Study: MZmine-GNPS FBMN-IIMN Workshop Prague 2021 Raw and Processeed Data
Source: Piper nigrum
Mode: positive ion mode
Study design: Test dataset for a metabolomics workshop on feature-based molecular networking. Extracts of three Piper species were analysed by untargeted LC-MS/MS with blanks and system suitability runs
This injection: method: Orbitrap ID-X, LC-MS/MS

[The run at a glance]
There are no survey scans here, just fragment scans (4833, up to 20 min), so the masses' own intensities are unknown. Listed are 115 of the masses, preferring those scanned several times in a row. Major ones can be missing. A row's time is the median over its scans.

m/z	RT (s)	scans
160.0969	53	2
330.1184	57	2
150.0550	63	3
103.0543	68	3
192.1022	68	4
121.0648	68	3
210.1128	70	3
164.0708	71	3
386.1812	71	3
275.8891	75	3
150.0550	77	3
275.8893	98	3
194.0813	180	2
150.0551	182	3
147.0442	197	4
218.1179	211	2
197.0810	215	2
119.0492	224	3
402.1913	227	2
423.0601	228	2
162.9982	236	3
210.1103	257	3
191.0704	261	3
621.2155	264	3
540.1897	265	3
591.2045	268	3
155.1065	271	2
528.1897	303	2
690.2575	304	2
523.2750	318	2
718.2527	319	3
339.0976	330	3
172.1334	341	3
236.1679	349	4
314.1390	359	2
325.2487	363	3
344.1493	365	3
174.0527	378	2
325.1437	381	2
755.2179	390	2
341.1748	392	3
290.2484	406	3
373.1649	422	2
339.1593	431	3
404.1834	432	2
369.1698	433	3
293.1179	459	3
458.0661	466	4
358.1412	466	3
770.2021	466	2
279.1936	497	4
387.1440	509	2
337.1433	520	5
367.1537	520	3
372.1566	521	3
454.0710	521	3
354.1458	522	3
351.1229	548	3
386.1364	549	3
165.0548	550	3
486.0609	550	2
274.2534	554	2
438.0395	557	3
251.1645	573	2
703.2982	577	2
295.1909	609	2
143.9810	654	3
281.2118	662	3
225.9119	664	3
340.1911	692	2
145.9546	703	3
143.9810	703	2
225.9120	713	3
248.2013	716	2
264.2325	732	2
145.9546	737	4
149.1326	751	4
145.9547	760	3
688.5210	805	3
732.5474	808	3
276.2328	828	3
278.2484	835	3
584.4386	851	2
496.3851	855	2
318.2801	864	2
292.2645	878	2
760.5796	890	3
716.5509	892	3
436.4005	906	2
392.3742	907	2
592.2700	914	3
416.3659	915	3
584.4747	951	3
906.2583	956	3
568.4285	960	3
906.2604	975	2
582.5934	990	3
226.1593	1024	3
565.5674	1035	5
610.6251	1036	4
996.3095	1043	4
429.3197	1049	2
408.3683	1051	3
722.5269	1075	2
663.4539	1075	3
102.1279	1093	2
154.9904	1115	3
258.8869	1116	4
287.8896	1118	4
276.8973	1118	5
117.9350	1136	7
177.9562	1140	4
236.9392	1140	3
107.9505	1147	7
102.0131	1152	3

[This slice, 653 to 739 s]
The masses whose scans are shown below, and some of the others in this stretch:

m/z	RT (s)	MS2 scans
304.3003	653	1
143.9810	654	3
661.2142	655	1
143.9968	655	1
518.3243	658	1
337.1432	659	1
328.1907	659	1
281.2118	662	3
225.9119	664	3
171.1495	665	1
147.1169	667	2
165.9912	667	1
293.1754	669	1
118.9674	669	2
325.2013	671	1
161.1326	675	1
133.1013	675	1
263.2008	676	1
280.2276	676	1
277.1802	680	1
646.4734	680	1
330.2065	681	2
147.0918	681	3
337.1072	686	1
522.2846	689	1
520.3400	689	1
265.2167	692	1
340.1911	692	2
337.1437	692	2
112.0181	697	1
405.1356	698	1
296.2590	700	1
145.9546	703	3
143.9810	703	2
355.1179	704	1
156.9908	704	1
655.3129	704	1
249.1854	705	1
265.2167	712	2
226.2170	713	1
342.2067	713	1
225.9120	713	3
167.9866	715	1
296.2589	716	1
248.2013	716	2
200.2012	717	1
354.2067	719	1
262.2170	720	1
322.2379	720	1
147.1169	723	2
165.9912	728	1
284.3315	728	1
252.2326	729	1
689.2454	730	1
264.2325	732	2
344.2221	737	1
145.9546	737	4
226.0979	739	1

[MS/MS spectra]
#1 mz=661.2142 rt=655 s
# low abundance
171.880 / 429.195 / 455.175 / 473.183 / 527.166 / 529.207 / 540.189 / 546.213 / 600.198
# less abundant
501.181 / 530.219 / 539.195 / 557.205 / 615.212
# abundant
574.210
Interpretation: Formula candidates: C36H34N2NaO9+ 0.10.

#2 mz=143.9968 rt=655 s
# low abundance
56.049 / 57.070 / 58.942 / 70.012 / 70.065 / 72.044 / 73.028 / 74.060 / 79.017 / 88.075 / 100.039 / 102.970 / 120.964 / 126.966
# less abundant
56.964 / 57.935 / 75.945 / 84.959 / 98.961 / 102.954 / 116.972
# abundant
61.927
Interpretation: Reads as inorganic or metal-containing ion.

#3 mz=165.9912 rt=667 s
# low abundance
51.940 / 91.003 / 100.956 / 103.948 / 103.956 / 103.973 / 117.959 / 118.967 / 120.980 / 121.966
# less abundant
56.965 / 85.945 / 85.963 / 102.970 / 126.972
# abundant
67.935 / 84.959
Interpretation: Reads as inorganic or metal-containing ion.

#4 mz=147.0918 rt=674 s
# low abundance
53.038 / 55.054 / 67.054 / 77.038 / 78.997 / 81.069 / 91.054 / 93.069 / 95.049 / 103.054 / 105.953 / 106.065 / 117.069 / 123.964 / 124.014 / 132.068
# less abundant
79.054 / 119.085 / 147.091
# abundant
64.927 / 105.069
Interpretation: C9H11N2+; most likely C9H10N2 as [M+H]+. No structure assigned.
Peak formulas, by exact mass:
m/z 147.091 C9H11N2+ (precursor)
m/z 105.069 C8H9+ (CH2N2 lost)
m/z 103.054 C8H7+ (CH4N2 lost)
m/z 91.054 C7H7+ (C2H4N2 lost)
m/z 79.054 C6H7+ (C3H4N2 lost)
m/z 55.054 C4H7+ (C5H4N2 lost)

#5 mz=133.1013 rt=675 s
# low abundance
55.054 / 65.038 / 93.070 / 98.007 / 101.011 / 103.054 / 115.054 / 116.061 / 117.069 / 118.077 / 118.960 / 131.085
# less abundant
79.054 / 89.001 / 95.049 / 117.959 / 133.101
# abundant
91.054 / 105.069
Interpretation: Composition C10H13+; not identified further.
Peak formulas, by exact mass:
m/z 133.101 C10H13+ (precursor)
m/z 117.069 C9H9+ (CH4 lost)
m/z 105.069 C8H9+ (C2H4 lost)
m/z 103.054 C8H7+ (C2H6 lost)
m/z 93.070 C7H9+ (C3H4 lost)
m/z 91.054 C7H7+ (C3H6 lost)
m/z 79.054 C6H7+ (C4H6 lost)
m/z 65.038 C5H5+ (C5H8 lost)
m/z 55.054 C4H7+ (C6H6 lost)

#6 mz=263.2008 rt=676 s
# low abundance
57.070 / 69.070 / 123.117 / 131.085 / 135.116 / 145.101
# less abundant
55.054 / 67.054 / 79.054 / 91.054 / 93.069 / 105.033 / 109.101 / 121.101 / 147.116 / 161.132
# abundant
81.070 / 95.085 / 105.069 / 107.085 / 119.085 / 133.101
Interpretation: Composition C17H27O2+; not identified further. Likely class: Prenol lipids.
Peak formulas, by exact mass:
m/z 161.132 C12H17+
m/z 147.116 C11H15+
m/z 145.101 C11H13+
m/z 135.116 C10H15+
m/z 133.101 C10H13+
m/z 131.085 C10H11+
m/z 123.117 C9H15+
m/z 121.101 C9H13+
m/z 119.085 C9H11+
m/z 109.101 C8H13+
m/z 107.085 C8H11+
m/z 105.069 C8H9+
m/z 105.033 C7H5O+
m/z 95.085 C7H11+
m/z 93.069 C7H9+
m/z 91.054 C7H7+
m/z 81.070 C6H9+
m/z 79.054 C6H7+
m/z 69.070 C5H9+
m/z 67.054 C5H7+
m/z 57.070 C4H9+
m/z 55.054 C4H7+

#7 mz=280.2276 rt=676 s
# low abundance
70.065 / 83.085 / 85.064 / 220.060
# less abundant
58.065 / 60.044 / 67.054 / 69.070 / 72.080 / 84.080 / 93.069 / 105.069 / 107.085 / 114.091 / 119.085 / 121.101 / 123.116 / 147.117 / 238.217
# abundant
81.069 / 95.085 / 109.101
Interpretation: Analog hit: FA 18:2;O | [M+H-H2O]+ | delta +0.9952 | +N -CH. Ion formula C17H30NO2+. The formula is firmer than the structure.
Peak formulas, by exact mass:
m/z 147.117 C11H15+
m/z 123.116 C9H15+
m/z 121.101 C9H13+
m/z 119.085 C9H11+
m/z 114.091 C6H12NO+
m/z 109.101 C8H13+
m/z 107.085 C8H11+
m/z 105.069 C8H9+
m/z 95.085 C7H11+
m/z 93.069 C7H9+
m/z 85.064 C5H9O+
m/z 84.080 C5H10N+
m/z 83.085 C6H11+
m/z 81.069 C6H9+
m/z 72.080 C4H10N+
m/z 70.065 C4H8N+
m/z 69.070 C5H9+
m/z 67.054 C5H7+
m/z 58.065 C3H8N+

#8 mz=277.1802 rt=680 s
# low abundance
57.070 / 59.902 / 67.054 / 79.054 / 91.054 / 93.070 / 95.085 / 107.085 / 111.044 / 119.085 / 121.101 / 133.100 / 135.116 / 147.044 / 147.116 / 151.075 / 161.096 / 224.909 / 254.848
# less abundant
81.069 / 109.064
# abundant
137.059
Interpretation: Composition C17H25O3+; not identified further.
Peak formulas, by exact mass:
m/z 151.075 C9H11O2+
m/z 147.044 C9H7O2+
m/z 137.059 C8H9O2+
m/z 135.116 C10H15+
m/z 133.100 C10H13+
m/z 119.085 C9H11+
m/z 111.044 C6H7O2+
m/z 109.064 C7H9O+
m/z 107.085 C8H11+
m/z 95.085 C7H11+
m/z 93.070 C7H9+
m/z 91.054 C7H7+
m/z 81.069 C6H9+
m/z 79.054 C6H7+
m/z 67.054 C5H7+
m/z 57.070 C4H9+

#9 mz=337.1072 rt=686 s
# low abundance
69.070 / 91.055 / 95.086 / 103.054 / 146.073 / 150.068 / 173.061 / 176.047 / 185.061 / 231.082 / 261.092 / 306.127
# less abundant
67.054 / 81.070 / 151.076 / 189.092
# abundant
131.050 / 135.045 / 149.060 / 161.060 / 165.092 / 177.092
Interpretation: Ion formula probably C20H17O5+. Another ion of the same compound would help confirm this.

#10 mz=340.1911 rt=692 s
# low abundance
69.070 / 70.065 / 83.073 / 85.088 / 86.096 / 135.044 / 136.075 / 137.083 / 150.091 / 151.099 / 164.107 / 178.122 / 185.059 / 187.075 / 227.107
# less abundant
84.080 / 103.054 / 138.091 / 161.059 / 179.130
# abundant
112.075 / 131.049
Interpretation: Composition C21H26NO3+; not identified further. Likely class: Benzodioxoles.
Peak formulas, by exact mass:
m/z 179.130 C11H17NO+•
m/z 164.107 C10H14NO+
m/z 161.059 C10H9O2+
m/z 138.091 C8H12NO+
m/z 135.044 C8H7O2+
m/z 131.049 C9H7O+
m/z 112.075 C6H10NO+
m/z 103.054 C8H7+
m/z 86.096 C5H12N+
m/z 84.080 C5H10N+
m/z 69.070 C5H9+

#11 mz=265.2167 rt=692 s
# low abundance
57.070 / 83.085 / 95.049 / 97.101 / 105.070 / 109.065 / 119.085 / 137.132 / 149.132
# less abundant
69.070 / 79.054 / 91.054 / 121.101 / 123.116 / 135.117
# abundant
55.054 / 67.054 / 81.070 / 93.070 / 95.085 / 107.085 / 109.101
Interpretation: Composition C17H29O2+; not identified further. Likely class: Fatty Acyls.
Peak formulas, by exact mass:
m/z 149.132 C11H17+
m/z 137.132 C10H17+
m/z 135.117 C10H15+
m/z 123.116 C9H15+
m/z 121.101 C9H13+
m/z 119.085 C9H11+
m/z 109.101 C8H13+
m/z 107.085 C8H11+
m/z 105.070 C8H9+
m/z 95.085 C7H11+
m/z 95.049 C6H7O+
m/z 93.070 C7H9+
m/z 91.054 C7H7+
m/z 83.085 C6H11+
m/z 81.070 C6H9+
m/z 79.054 C6H7+
m/z 69.070 C5H9+
m/z 67.054 C5H7+
m/z 57.070 C4H9+
m/z 55.054 C4H7+

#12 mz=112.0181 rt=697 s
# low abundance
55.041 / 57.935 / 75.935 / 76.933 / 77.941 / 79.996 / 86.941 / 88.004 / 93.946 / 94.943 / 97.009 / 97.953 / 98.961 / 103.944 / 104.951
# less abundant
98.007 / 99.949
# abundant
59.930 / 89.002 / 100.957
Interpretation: Reads as inorganic or metal-containing ion.

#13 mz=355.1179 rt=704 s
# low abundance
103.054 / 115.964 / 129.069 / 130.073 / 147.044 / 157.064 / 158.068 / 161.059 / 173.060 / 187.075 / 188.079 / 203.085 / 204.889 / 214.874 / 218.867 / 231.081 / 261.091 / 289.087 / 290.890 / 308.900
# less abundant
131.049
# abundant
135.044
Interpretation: C20H19O6+; most likely C20H18O6 as [M+H]+. No structure assigned. Likely class: Furanoid lignans.
Peak formulas, by exact mass:
m/z 261.091 C18H13O2+ (C2H6O4 lost)
m/z 161.059 C10H9O2+
m/z 157.064 C11H9O+
m/z 135.044 C8H7O2+
m/z 131.049 C9H7O+
Chance of each structure for C20H18O6 [M+H]+:
58% Hinokinin, O=C1OCC(Cc2ccc3c(c2)OCO3)C1Cc1ccc2c(c1)OCO2
42% something else

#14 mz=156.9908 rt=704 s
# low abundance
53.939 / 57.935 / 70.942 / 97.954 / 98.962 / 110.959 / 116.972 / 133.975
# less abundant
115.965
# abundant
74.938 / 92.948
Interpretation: Reads as inorganic or metal-containing ion.

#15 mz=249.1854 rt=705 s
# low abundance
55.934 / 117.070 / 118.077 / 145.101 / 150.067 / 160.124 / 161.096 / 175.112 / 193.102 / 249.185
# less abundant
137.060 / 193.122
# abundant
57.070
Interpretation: Composition C16H25O2+; not identified further.
Peak formulas, by exact mass:
m/z 249.185 C16H25O2+ (precursor)
m/z 193.122 C12H17O2+ (C4H8 lost)
m/z 137.060 C8H9O2+
m/z 57.070 C4H9+

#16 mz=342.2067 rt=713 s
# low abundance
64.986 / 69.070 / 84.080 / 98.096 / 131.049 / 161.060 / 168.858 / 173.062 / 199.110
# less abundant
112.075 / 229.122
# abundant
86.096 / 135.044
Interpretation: Level 2: Pipernonaline | C21H27NO3 | [M+H]+ | O=C(C=CCCCCC=Cc1ccc2c(c1)OCO2)N1CCCCC1.
Peak formulas, by exact mass:
m/z 229.122 C15H17O2+ (*C=CCCCCC=Cc1ccc2c(c1)OCO2)
m/z 199.110 C14H15O+
m/z 161.060 C10H9O2+ (*CC=Cc1ccc2c(c1)OCO2)
m/z 135.044 C8H7O2+
m/z 131.049 C9H7O+
m/z 112.075 C6H10NO+ (*C(=O)N1CCCCC1)
m/z 98.096 C6H12N+
m/z 86.096 C5H12N+ (*N1CCCCC1)
m/z 84.080 C5H10N+ tetrahydropyridinium (piperidine type)
m/z 69.070 C5H9+

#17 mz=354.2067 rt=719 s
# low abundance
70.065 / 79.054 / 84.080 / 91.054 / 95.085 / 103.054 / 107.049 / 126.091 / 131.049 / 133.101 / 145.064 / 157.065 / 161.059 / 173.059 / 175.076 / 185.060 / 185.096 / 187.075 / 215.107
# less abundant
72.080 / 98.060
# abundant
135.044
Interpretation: Composition C22H28NO3+; not identified further.
Peak formulas, by exact mass:
m/z 161.059 C10H9O2+
m/z 135.044 C8H7O2+
m/z 133.101 C10H13+
m/z 131.049 C9H7O+
m/z 126.091 C7H12NO+
m/z 98.060 C5H8NO+
m/z 91.054 C7H7+
m/z 84.080 C5H10N+
m/z 72.080 C4H10N+
m/z 70.065 C4H8N+

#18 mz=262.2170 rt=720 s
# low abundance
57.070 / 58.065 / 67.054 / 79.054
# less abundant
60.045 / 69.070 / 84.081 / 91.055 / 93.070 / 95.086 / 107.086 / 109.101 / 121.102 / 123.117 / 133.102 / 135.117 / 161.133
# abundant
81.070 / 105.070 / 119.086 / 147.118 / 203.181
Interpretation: Composition C17H28NO+; not identified further.
Peak formulas, by exact mass:
m/z 135.117 C10H15+
m/z 123.117 C9H15+
m/z 119.086 C9H11+
m/z 109.101 C8H13+
m/z 107.086 C8H11+
m/z 105.070 C8H9+
m/z 95.086 C7H11+
m/z 93.070 C7H9+
m/z 91.055 C7H7+
m/z 84.081 C5H10N+
m/z 81.070 C6H9+
m/z 79.054 C6H7+
m/z 69.070 C5H9+
m/z 67.054 C5H7+
m/z 60.045 C2H6NO+
m/z 58.065 C3H8N+
m/z 57.070 C4H9+

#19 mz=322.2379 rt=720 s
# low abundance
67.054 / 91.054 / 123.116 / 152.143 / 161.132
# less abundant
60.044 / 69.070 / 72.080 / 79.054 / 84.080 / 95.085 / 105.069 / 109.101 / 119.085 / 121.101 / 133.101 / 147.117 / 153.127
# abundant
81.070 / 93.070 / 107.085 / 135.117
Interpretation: Composition C19H32NO3+; not identified further.
Peak formulas, by exact mass:
m/z 161.132 C12H17+
m/z 153.127 C10H17O+
m/z 152.143 C10H18N+
m/z 147.117 C11H15+
m/z 135.117 C10H15+
m/z 133.101 C10H13+
m/z 123.116 C9H15+
m/z 121.101 C9H13+
m/z 119.085 C9H11+
m/z 109.101 C8H13+
m/z 107.085 C8H11+
m/z 105.069 C8H9+
m/z 95.085 C7H11+
m/z 93.070 C7H9+
m/z 91.054 C7H7+
m/z 84.080 C5H10N+
m/z 81.070 C6H9+
m/z 79.054 C6H7+
m/z 72.080 C4H10N+
m/z 69.070 C5H9+
m/z 67.054 C5H7+
m/z 60.044 C2H6NO+

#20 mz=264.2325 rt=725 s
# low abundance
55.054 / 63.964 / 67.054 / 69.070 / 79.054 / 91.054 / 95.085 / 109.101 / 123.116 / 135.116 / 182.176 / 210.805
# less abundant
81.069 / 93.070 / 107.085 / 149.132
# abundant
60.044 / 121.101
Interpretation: Composition C17H30NO+; not identified further. Likely class: Prenol lipids.
Peak formulas, by exact mass:
m/z 149.132 C11H17+
m/z 135.116 C10H15+
m/z 123.116 C9H15+
m/z 121.101 C9H13+
m/z 109.101 C8H13+
m/z 107.085 C8H11+
m/z 95.085 C7H11+
m/z 93.070 C7H9+
m/z 81.069 C6H9+
m/z 69.070 C5H9+
m/z 67.054 C5H7+
m/z 60.044 C2H6NO+
m/z 55.054 C4H7+

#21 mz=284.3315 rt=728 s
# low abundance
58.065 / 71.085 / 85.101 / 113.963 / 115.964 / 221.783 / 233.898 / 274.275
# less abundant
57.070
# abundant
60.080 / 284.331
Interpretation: C19H42N+; most likely C19H42N as [M]+. No structure assigned. Likely class: Organonitrogen compounds.
Peak formulas, by exact mass:
m/z 284.331 C19H42N+ (precursor)
m/z 85.101 C6H13+
m/z 71.085 C5H11+
m/z 60.080 C3H10N+
m/z 58.065 C3H8N+
m/z 57.070 C4H9+
Chance of each structure for C19H42N [M]+:
17% cetrimonium, CCCCCCCCCCCCCCCC[N+](C)(C)C
83% something else

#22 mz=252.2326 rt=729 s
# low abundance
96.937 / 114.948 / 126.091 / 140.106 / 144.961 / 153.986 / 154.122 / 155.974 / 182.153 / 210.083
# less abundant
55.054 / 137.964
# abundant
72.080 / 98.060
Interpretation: Composition C16H30NO+; not identified further. Likely class: Pyrrolidines.
Peak formulas, by exact mass:
m/z 182.153 C11H20NO+ (C5H10 lost)
m/z 154.122 C9H16NO+ (C7H14 lost)
m/z 140.106 C8H14NO+
m/z 126.091 C7H12NO+
m/z 98.060 C5H8NO+
m/z 72.080 C4H10N+
m/z 55.054 C4H7+

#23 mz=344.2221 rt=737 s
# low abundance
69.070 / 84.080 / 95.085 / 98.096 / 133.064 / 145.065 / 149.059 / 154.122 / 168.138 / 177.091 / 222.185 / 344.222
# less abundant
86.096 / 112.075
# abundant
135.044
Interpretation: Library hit: Piperolein B; C21H29NO3; [M+H]+; O=C(CCCCCCC=Cc1ccc2c(c1)OCO2)N1CCCCC1. Class: Organoheterocyclic compounds > Benzodioxoles.
Peak formulas, by exact mass:
m/z 344.222 C21H30NO3+ (precursor)
m/z 222.185 C14H24NO+ (*C=CCCCCCCC(=O)N1CCCCC1)
m/z 168.138 C10H18NO+ (*CCCCC(=O)N1CCCCC1)
m/z 154.122 C9H16NO+ (*CCCC(=O)N1CCCCC1)
m/z 149.059 C9H9O2+ (*C=Cc1ccc2c(c1)OCO2)
m/z 135.044 C8H7O2+
m/z 112.075 C6H10NO+ (*C(=O)N1CCCCC1)
m/z 98.096 C6H12N+
m/z 86.096 C5H12N+ (*N1CCCCC1)
m/z 84.080 C5H10N+ tetrahydropyridinium (piperidine type)
m/z 69.070 C5H9+

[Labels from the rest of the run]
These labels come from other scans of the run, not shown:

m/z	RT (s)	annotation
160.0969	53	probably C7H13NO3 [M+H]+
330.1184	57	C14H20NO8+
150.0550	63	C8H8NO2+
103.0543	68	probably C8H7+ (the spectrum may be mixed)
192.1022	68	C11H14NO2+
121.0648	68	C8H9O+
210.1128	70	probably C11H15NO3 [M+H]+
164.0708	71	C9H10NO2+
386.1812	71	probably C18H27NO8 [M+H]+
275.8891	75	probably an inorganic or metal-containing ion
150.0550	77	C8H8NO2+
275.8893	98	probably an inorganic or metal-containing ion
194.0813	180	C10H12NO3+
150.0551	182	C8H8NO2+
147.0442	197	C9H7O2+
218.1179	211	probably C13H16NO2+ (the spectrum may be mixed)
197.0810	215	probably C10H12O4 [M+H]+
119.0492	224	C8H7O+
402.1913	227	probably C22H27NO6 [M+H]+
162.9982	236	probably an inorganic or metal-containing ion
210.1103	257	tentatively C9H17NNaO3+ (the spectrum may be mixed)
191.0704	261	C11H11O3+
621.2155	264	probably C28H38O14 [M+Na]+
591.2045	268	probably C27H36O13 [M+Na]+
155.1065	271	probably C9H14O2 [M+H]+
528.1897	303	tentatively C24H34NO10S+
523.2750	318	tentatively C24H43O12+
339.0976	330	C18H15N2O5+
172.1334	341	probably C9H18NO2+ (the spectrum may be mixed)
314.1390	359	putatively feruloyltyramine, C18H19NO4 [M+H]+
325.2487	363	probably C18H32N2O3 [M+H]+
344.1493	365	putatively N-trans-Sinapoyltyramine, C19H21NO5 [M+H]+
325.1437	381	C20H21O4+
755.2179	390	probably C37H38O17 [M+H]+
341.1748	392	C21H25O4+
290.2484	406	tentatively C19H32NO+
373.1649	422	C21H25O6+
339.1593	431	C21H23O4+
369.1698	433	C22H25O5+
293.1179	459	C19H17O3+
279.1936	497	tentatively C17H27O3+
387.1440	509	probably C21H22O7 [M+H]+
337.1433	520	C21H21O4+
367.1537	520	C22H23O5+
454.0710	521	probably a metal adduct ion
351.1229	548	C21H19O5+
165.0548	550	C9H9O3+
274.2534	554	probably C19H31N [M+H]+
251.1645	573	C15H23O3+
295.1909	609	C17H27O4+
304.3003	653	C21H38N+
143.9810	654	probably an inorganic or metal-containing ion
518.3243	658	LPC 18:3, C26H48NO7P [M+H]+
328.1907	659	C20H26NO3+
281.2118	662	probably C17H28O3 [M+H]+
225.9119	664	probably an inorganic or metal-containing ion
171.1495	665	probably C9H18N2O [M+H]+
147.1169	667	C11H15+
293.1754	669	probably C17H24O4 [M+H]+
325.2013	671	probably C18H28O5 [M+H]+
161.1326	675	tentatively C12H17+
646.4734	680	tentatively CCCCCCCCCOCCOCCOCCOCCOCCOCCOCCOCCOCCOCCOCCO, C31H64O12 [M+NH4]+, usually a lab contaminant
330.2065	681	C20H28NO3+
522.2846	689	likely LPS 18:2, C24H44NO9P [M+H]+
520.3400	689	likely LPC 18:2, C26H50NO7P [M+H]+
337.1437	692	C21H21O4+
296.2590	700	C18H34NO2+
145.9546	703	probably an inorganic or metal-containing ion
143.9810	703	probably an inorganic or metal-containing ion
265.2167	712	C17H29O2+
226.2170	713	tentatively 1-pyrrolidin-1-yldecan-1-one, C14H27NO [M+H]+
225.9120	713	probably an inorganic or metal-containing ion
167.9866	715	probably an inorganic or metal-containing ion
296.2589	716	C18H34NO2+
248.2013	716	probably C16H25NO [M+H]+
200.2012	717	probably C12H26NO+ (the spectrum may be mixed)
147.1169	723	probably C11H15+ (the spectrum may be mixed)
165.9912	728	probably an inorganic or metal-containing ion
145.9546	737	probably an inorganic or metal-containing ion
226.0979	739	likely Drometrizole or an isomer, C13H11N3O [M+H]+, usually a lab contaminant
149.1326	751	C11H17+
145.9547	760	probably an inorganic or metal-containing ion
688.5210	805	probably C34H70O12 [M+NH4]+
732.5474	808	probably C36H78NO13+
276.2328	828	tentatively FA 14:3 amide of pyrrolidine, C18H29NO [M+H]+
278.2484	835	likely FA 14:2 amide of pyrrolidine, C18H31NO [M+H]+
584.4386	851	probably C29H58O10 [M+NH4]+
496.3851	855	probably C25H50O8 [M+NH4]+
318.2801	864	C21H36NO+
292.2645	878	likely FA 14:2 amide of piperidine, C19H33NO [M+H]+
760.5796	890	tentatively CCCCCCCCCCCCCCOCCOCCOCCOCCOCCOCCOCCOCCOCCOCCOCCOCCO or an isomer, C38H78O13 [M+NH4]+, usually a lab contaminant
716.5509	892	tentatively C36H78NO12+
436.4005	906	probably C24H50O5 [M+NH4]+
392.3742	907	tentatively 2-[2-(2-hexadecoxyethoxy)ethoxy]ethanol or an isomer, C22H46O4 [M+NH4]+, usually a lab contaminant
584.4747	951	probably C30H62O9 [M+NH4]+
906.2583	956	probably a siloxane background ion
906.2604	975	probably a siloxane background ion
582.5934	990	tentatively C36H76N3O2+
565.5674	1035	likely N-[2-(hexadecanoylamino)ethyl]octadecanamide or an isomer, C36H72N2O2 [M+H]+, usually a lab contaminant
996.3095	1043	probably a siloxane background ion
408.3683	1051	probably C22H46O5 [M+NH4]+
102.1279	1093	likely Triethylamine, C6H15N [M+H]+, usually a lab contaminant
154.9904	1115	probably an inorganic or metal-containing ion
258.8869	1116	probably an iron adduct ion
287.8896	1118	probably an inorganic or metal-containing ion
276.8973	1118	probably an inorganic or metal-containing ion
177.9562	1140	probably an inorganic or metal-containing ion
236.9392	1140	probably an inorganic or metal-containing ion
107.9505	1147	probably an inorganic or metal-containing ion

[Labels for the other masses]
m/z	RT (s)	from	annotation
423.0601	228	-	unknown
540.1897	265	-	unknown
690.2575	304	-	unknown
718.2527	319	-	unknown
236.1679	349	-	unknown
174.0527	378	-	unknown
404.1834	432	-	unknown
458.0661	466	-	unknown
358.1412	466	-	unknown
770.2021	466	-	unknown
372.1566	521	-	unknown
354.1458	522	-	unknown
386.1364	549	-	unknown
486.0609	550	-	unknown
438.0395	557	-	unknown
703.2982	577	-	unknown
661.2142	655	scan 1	unknown
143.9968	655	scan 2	probably an inorganic or metal-containing ion
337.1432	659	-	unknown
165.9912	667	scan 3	probably an inorganic or metal-containing ion
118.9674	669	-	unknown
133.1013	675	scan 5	C10H13+
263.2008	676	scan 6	C17H27O2+
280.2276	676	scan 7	C17H30NO2+
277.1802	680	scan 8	C17H25O3+
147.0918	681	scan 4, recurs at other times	probably C9H10N2 [M+H]+ (perhaps background, or a peak's tail)
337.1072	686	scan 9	tentatively C20H17O5+
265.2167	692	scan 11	C17H29O2+
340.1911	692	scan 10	C21H26NO3+
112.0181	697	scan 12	probably an inorganic or metal-containing ion
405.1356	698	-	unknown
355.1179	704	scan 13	probably C20H18O6 [M+H]+
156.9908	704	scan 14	probably an inorganic or metal-containing ion
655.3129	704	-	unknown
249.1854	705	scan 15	C16H25O2+
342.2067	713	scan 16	putatively Pipernonaline, C21H27NO3 [M+H]+
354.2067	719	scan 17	C22H28NO3+
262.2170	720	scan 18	C17H28NO+
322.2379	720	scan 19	C19H32NO3+
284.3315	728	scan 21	probably C19H42N [M]+
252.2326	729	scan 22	C16H30NO+
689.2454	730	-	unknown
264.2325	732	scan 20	C17H30NO+
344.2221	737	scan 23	putatively Piperolein B, C21H29NO3 [M+H]+
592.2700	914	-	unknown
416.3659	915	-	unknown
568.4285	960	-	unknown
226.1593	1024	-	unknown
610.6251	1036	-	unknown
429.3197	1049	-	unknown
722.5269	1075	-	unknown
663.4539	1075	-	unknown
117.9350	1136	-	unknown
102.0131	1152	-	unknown